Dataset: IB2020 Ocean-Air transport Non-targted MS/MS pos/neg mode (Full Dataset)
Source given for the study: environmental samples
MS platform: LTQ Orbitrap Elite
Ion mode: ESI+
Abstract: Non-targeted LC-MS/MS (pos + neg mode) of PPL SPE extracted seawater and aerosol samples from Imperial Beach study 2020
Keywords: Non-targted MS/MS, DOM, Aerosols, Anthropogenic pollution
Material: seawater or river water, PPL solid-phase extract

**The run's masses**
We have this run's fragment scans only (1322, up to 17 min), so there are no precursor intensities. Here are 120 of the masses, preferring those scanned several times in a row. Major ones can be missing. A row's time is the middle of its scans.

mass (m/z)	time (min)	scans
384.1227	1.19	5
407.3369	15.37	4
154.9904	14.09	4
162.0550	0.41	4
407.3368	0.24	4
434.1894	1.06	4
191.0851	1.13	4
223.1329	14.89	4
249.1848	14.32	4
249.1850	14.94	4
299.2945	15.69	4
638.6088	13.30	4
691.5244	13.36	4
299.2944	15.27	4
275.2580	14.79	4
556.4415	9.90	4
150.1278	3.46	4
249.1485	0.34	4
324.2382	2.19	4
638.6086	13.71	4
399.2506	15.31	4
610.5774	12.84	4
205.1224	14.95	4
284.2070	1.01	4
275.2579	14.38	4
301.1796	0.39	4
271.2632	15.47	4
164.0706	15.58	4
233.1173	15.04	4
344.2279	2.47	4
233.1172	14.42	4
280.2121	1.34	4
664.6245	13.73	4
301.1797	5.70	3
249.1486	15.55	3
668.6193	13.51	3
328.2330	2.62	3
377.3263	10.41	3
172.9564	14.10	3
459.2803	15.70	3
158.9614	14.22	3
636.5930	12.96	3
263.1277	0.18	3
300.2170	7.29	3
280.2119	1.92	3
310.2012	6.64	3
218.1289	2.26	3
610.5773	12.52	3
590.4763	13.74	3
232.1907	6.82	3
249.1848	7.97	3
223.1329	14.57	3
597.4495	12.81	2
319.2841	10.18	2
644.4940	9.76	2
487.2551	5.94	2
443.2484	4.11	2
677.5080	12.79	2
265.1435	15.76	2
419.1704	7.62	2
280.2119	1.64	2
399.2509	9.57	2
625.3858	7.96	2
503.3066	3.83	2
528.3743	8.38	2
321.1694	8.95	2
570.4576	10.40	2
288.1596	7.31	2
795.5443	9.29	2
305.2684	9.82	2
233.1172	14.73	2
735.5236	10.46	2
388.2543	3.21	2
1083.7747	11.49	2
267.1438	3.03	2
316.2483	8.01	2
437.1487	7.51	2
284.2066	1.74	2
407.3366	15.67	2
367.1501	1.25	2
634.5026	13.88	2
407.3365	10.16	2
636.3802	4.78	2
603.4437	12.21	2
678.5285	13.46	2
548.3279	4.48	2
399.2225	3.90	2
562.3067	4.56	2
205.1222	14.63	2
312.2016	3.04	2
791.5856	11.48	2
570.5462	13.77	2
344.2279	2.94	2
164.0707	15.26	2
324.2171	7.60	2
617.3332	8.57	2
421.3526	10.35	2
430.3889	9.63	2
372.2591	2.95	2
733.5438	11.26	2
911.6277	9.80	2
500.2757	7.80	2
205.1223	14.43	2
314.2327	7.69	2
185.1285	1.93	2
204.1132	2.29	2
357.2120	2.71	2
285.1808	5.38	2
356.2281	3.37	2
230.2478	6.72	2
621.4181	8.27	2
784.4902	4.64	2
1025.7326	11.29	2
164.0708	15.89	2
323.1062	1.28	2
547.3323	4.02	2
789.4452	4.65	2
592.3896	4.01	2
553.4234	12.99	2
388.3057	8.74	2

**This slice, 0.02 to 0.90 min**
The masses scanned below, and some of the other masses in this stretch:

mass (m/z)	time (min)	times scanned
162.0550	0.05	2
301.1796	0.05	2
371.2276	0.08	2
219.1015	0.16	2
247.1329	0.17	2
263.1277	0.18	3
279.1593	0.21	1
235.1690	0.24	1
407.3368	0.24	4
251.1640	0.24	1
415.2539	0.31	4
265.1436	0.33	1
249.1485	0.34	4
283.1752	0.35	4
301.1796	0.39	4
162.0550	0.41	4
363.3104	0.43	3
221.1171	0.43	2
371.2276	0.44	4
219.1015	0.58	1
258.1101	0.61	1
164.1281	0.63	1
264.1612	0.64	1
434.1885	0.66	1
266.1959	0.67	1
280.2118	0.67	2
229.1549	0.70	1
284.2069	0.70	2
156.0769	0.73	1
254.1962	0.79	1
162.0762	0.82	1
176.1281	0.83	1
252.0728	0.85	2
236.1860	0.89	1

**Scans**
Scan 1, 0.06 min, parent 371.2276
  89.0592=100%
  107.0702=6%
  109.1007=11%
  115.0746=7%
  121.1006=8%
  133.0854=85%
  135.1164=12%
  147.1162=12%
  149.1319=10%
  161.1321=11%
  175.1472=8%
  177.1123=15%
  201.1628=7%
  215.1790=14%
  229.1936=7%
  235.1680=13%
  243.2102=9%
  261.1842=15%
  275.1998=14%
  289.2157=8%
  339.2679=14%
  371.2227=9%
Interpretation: Ion formula probably C16H35O9+.
Peaks:
371.2227 precursor
235.1680 C15H23O2+
201.1628 C15H21+
177.1123 C8H17O4+
175.1472 C13H19+
161.1321 C12H17+
149.1319 C11H17+
147.1162 C11H15+
135.1164 C10H15+
133.0854 C6H13O3+
121.1006 C9H13+
115.0746 C6H11O2+
109.1007 C8H13+
107.0702 C4H11O3+
89.0592 C4H9O2+

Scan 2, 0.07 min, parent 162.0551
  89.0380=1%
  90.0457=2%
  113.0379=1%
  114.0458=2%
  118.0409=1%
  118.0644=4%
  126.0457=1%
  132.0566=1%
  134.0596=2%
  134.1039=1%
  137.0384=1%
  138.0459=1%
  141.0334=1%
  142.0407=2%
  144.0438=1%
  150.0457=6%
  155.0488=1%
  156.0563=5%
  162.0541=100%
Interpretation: Composition C9H8NO2+; not identified further.

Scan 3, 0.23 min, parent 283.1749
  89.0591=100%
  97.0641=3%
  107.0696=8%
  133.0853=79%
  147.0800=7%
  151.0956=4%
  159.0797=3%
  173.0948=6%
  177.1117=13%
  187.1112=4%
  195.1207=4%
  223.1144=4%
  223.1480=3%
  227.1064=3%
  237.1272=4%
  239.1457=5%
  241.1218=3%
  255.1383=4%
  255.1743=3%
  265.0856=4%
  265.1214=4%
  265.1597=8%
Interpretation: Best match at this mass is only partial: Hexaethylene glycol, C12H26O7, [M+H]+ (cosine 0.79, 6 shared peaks). Formula candidates: C12H27O7+ 0.72. If right, neutral C12H26O7, [M+H]+. Under C12H27O7+: fragment formulas: 177.1117 C8H17O4+, 147.0800 C10H11O+, 133.0853 C6H13O3+, 107.0696 C4H11O3+, 89.0591 C4H9O2+.

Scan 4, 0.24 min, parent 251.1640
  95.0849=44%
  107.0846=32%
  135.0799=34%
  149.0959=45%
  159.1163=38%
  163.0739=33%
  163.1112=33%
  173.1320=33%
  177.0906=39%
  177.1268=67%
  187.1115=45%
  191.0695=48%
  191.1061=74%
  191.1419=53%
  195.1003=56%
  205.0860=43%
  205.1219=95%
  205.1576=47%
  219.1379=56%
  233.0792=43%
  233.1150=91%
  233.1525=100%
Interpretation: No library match. Formula: undetermined. Losses from the precursor: H2O to 233.1525, C2H6O to 205.1219, C4H8 to 195.1003, C2H4O2 to 191.1419. By mass alone: 173.1320 C13H17+, 163.1112 C11H15O+, 159.1163 C12H15+, 149.0959 C10H13O+, 135.0799 C9H11O+, 107.0846 C8H11+, 95.0849 C7H11+.

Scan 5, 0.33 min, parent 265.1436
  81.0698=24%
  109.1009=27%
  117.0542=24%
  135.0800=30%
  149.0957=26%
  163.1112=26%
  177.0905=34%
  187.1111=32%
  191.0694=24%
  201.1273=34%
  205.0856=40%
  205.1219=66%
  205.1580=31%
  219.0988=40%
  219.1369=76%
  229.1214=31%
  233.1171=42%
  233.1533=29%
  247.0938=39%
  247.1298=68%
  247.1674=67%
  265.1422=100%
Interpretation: Likely formula C15H20O4 ([M+H]+, ion C15H21O4+).
Peaks:
265.1422 precursor
233.1171 C14H17O3+
229.1214 C15H17O2+
219.1369 C14H19O2+
205.1219 C13H17O2+
205.0856 C12H13O3+
201.1273 C14H17O+
191.0694 C11H11O3+
187.1111 C13H15O+
177.0905 C11H13O2+
163.1112 C11H15O+
149.0957 C10H13O+
135.0800 C9H11O+
117.0542 C5H9O3+
109.1009 C8H13+
81.0698 C6H9+

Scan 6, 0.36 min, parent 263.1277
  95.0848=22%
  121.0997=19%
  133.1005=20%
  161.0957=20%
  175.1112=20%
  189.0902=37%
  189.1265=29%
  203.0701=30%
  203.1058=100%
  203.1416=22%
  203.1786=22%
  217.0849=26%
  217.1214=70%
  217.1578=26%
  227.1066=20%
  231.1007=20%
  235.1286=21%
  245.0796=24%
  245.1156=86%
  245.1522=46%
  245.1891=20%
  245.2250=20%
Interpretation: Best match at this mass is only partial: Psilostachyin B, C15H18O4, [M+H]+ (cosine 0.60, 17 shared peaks). Formula candidates: C15H19O4+ 0.91. Under C15H19O4+: fragments: 245.1156 C15H17O3+, 231.1007 C14H15O3+, 217.1214 C14H17O2+, 217.0849 C13H13O3+, 203.1058 C13H15O2+, 203.0701 C12H11O3+, 189.1265 C13H17O+, 189.0902 C12H13O2+, 175.1112 C12H15O+, 161.0957 C11H13O+, 133.1005 C10H13+, 121.0997 C9H13+, 95.0848 C7H11+. Losses from the precursor: H2O to 245.1156, CH2O2 to 217.1214, C2H4O2 to 203.1058, C2H2O3 to 189.1265.

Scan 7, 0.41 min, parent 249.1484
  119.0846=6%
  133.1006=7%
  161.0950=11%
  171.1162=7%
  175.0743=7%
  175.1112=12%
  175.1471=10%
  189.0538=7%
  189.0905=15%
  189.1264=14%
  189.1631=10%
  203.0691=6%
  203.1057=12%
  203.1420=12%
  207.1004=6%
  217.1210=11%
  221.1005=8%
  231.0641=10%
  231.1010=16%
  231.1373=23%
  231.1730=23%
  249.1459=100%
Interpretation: Likely formula C15H20O3 ([M+H]+, ion C15H21O3+).
Peaks:
249.1459 precursor
231.1373 C15H19O2+
217.1210 C14H17O2+
207.1004 C12H15O3+
203.1420 C14H19O+
203.1057 C13H15O2+
189.1264 C13H17O+
189.0905 C12H13O2+
175.1471 C13H19+
175.1112 C12H15O+
175.0743 C11H11O2+
171.1162 C13H15+
161.0950 C11H13O+
133.1006 C10H13+
119.0846 C9H11+

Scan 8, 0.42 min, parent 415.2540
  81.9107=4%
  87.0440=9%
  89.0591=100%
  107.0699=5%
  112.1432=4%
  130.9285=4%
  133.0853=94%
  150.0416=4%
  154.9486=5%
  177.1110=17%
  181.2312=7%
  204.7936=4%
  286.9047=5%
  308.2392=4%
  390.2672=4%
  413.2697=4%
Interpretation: Tentatively Nonaethylene glycol, OCCOCCOCCOCCOCCOCCOCCOCCOCCO (C18H38O10, [M+H]+).
Peaks:
177.1110 C8H17O4+
133.0853 C6H13O3+
107.0699 C4H11O3+
89.0591 C4H9O2+
87.0440 C4H7O2+
Candidates for C18H38O10 [M+H]+, with the chance of each:
Nonaethylene glycol, OCCOCCOCCOCCOCCOCCOCCOCCOCCO: 58%
other: 42%

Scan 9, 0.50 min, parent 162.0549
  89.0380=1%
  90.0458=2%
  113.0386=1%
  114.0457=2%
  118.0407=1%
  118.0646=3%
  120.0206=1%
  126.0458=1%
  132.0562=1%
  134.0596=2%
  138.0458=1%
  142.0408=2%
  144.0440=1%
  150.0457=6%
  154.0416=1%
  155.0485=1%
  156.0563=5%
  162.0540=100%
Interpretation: Composition C9H8NO2+; not identified further.

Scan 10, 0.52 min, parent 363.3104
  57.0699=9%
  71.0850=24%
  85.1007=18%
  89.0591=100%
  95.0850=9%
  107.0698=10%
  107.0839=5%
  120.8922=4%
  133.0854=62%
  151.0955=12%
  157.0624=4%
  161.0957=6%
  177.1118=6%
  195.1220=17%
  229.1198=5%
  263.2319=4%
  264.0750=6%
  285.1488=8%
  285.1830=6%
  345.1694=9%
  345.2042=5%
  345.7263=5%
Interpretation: [M+H]+ of C20H42O5; probably 3,6,9,12-Tetraoxatetracosan-1-ol, CCCCCCCCCCCCOCCOCCOCCOCCO or a near isomer.
Peaks:
195.1220 C8H19O5+
151.0955 C6H15O4+
107.0698 C4H11O3+
95.0850 C7H11+
85.1007 C6H13+
71.0850 C5H11+
57.0699 C4H9+
Candidates for C20H42O5 [M+H]+, with the chance of each:
3,6,9,12-Tetraoxatetracosan-1-ol, CCCCCCCCCCCCOCCOCCOCCOCCO: 31%
2-[2-[2-[2-(3-methylundecoxy)ethoxy]ethoxy]ethoxy]ethanol, CCCCCCCCC(C)CCOCCOCCOCCOCCO: 4%
other: 65%

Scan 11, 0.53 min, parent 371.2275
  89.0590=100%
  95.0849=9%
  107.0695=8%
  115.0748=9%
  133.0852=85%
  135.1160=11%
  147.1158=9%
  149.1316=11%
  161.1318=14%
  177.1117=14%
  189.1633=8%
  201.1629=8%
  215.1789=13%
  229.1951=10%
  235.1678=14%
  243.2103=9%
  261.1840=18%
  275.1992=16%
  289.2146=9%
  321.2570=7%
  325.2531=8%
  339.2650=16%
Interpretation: Ion formula probably C16H35O9+.
Peaks:
235.1678 C15H23O2+
201.1629 C15H21+
189.1633 C14H21+
177.1117 C8H17O4+
161.1318 C12H17+
149.1316 C11H17+
147.1158 C11H15+
135.1160 C10H15+
133.0852 C6H13O3+
115.0748 C6H11O2+
107.0695 C4H11O3+
95.0849 C7H11+
89.0590 C4H9O2+

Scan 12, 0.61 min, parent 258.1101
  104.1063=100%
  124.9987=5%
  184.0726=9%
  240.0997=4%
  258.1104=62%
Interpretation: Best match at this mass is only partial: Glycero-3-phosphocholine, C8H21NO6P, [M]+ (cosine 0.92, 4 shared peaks). Formula candidates: C8H21NO6P+ 0.89; C13H17NNaO3+ 0.08. Under C8H21NO6P+: assigned product ions: 184.0726 C5H15NO4P+, 124.9987 C2H6O4P+, 104.1063 C5H14NO+.

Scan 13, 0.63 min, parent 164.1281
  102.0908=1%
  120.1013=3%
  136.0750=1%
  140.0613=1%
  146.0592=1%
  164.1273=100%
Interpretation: Likely tris(2-hydroxyethyl)-methylazanium, C[N+](CCO)(CCO)CCO (C7H18NO3, [M]+). Likely class: Organonitrogen compounds.
Peaks:
164.1273 precursor
120.1013 C5H14NO2+
102.0908 C5H12NO+
Candidates for C7H18NO3 [M]+, with the chance of each:
tris(2-hydroxyethyl)-methylazanium, C[N+](CCO)(CCO)CCO: 77%
other: 23%

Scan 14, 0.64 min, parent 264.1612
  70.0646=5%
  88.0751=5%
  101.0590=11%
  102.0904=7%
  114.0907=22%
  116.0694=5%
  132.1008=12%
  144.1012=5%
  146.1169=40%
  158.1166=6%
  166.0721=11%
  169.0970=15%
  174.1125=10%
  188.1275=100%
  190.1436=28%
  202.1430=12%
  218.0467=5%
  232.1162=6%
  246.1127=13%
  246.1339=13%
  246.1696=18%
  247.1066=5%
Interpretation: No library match. Formula: undetermined. By mass alone: 158.1166 C8H16NO2+, 146.1169 C7H16NO2+, 114.0907 C6H12NO+, 102.0904 C5H12NO+, 101.0590 C5H9O2+, 88.0751 C4H10NO+, 70.0646 C4H8N+.

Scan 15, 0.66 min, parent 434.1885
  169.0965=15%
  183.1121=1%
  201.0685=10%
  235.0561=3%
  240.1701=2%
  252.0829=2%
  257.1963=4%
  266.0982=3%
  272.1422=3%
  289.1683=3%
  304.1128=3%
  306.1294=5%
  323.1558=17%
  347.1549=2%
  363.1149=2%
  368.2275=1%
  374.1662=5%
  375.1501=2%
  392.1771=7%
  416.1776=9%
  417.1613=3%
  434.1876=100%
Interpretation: Likely formula C17H31N5O4S2 ([M+H]+, ion C17H32N5O4S2+).
Peaks:
434.1876 precursor
417.1613 C17H29N4O4S2+
416.1776 C17H30N5O3S2+
392.1771 C15H30N5O3S2+
375.1501 C15H27N4O3S2+
374.1662 C15H28N5O2S2+
368.2275 C17H30N5O4+
363.1149 C13H23N4O4S2+
347.1549 C14H27N4O2S2+
323.1558 C12H27N4O2S2+
306.1294 C12H24N3O2S2+
304.1128 C12H22N3O2S2+
289.1683 C12H25N4O2S+
272.1422 C12H22N3O2S+
266.0982 C9H20N3O2S2+
257.1963 C12H25N4O2+
240.1701 C12H22N3O2+
183.1121 C9H15N2O2+
169.0965 C8H13N2O2+

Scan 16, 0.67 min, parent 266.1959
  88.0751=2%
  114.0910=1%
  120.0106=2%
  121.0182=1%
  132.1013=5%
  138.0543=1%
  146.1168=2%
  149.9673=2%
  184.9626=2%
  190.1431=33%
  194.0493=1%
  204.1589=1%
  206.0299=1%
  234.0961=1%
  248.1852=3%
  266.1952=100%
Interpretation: Likely formula C12H27NO5 ([M+H]+, ion C12H28NO5+).
Peaks:
266.1952 precursor
248.1852 C12H26NO4+
190.1431 C9H20NO3+
146.1168 C7H16NO2+
132.1013 C6H14NO2+
88.0751 C4H10NO+
Candidates for C12H27NO5 [M+H]+, with the chance of each:
CC(O)COCCN(CCO)CCOCC(C)O (in silico): 15%
OCCCOCCN(CCO)CCOCCCO (in silico): 5%
other: 80%

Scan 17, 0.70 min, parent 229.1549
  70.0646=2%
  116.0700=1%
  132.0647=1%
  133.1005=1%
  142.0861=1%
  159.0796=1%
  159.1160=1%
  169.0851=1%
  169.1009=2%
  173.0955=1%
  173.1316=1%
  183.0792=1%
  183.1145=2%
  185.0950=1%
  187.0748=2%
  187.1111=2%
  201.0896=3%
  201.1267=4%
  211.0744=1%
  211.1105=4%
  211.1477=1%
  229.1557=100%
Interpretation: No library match. Formula: undetermined. By mass alone: 173.1316 C13H17+, 159.1160 C12H15+, 142.0861 C7H12NO2+, 133.1005 C10H13+, 132.0647 C5H10NO3+, 116.0700 C5H10NO2+, 70.0646 C4H8N+.

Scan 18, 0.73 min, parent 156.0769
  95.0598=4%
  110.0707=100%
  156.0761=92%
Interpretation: Tentatively histidine, NC(Cc1c[nH]cn1)C(=O)O or a related isomer (C6H9N3O2, [M+H]+).
Peaks:
156.0761 precursor
110.0707 C5H8N3+
95.0598 C5H7N2+
Candidates for C6H9N3O2 [M+H]+, with the chance of each:
histidine, NC(Cc1c[nH]cn1)C(=O)O: 46%
3-(1-Pyrazolyl)-alanine, NC(Cn1cccn1)C(=O)O: 5%
Cc1ncc(N)n1CC(=O)O (in silico): 5%
other: 44%

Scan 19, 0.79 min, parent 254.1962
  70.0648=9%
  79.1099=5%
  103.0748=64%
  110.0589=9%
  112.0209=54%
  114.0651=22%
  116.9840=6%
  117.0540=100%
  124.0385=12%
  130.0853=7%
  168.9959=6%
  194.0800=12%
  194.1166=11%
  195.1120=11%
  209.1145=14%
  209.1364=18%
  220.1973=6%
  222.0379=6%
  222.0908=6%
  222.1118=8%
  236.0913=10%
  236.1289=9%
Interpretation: Likely formula C11H24O5 ([M+NH4]+, ion C11H28NO5+). Likely class: Organooxygen compounds. This scan alone may not settle the call.
Peaks:
117.0540 C5H9O3+
103.0748 C5H11O2+

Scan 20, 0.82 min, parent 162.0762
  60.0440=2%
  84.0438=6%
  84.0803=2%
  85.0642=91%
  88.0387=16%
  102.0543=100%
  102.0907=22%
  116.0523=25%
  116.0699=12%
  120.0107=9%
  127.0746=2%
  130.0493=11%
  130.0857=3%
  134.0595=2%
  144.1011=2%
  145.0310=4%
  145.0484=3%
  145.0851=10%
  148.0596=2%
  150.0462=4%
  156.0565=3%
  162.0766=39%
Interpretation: Composition C6H12NO4+; not identified further.
Peaks:
162.0766 precursor
130.0493 C5H8NO3+
116.0699 C5H10NO2+
102.0543 C4H8NO2+
88.0387 C3H6NO2+
85.0642 C5H9O+
84.0438 C4H6NO+

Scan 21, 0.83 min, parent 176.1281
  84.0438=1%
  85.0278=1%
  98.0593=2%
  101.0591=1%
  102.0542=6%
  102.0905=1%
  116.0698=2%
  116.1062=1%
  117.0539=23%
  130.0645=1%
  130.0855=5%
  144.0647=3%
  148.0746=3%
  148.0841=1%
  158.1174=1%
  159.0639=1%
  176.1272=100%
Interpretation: Composition C8H18NO3+; not identified further.
Peaks:
176.1272 precursor
130.0855 C6H12NO2+
117.0539 C5H9O3+
116.1062 C6H14NO+
116.0698 C5H10NO2+
102.0542 C4H8NO2+
101.0591 C5H9O2+
98.0593 C5H8NO+

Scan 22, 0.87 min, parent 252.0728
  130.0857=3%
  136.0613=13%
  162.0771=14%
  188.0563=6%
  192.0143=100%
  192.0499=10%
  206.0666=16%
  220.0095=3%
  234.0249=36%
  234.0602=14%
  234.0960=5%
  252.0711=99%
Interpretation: Likely formula C9H9N5O4 ([M+H]+, ion C9H10N5O4+). Likely class: Carboxylic acids and derivatives.
Peaks:
252.0711 precursor
234.0602 C9H8N5O3+
206.0666 C8H8N5O2+
192.0499 C7H6N5O2+
188.0563 C8H6N5O+
162.0771 C7H8N5+
136.0613 C5H6N5+
Candidates for C9H9N5O4 [M+H]+, with the chance of each:
2-(9H-purin-6-ylamino)butanedioic acid, O=C(O)CC(Nc1ncnc2[nH]cnc12)C(=O)O: 38%
other: 62%

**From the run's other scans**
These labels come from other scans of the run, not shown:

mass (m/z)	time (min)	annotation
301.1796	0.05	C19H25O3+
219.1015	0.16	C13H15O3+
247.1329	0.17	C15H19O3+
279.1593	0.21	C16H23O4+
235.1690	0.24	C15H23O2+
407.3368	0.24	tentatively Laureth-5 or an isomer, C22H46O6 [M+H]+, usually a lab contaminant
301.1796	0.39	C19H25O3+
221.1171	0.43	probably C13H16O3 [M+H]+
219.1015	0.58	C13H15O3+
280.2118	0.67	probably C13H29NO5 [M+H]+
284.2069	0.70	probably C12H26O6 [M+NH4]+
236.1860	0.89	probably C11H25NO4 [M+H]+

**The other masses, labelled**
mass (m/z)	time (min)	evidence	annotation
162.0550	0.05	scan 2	probably C9H8NO2+
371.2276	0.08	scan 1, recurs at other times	tentatively C16H35O9+ (perhaps background, or a peak's tail)
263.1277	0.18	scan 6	unassigned
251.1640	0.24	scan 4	unassigned
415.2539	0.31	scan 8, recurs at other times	tentatively Nonaethylene glycol, C18H38O10 [M+H]+, usually a lab contaminant (perhaps background, or a peak's tail)
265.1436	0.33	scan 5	probably C15H20O4 [M+H]+
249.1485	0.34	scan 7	probably C15H20O3 [M+H]+
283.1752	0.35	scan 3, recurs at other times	unassigned (perhaps background, or a peak's tail)
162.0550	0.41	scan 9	probably C9H8NO2+
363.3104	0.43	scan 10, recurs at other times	likely 3,6,9,12-Tetraoxatetracosan-1-ol or an isomer, C20H42O5 [M+H]+, usually a lab contaminant (perhaps background, or a peak's tail)
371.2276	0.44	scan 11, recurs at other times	tentatively C16H35O9+ (perhaps background, or a peak's tail)
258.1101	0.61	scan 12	unassigned
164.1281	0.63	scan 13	likely tris(2-hydroxyethyl)-methylazanium, C7H18NO3 [M]+, usually a lab contaminant
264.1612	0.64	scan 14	unassigned
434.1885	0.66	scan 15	probably C17H31N5O4S2 [M+H]+
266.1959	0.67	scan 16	probably C12H27NO5 [M+H]+
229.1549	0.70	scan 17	unassigned
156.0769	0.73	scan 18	tentatively histidine or an isomer, C6H9N3O2 [M+H]+
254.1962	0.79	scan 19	probably C11H24O5 [M+NH4]+
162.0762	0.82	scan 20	C6H12NO4+
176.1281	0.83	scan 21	C8H18NO3+
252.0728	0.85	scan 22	probably C9H9N5O4 [M+H]+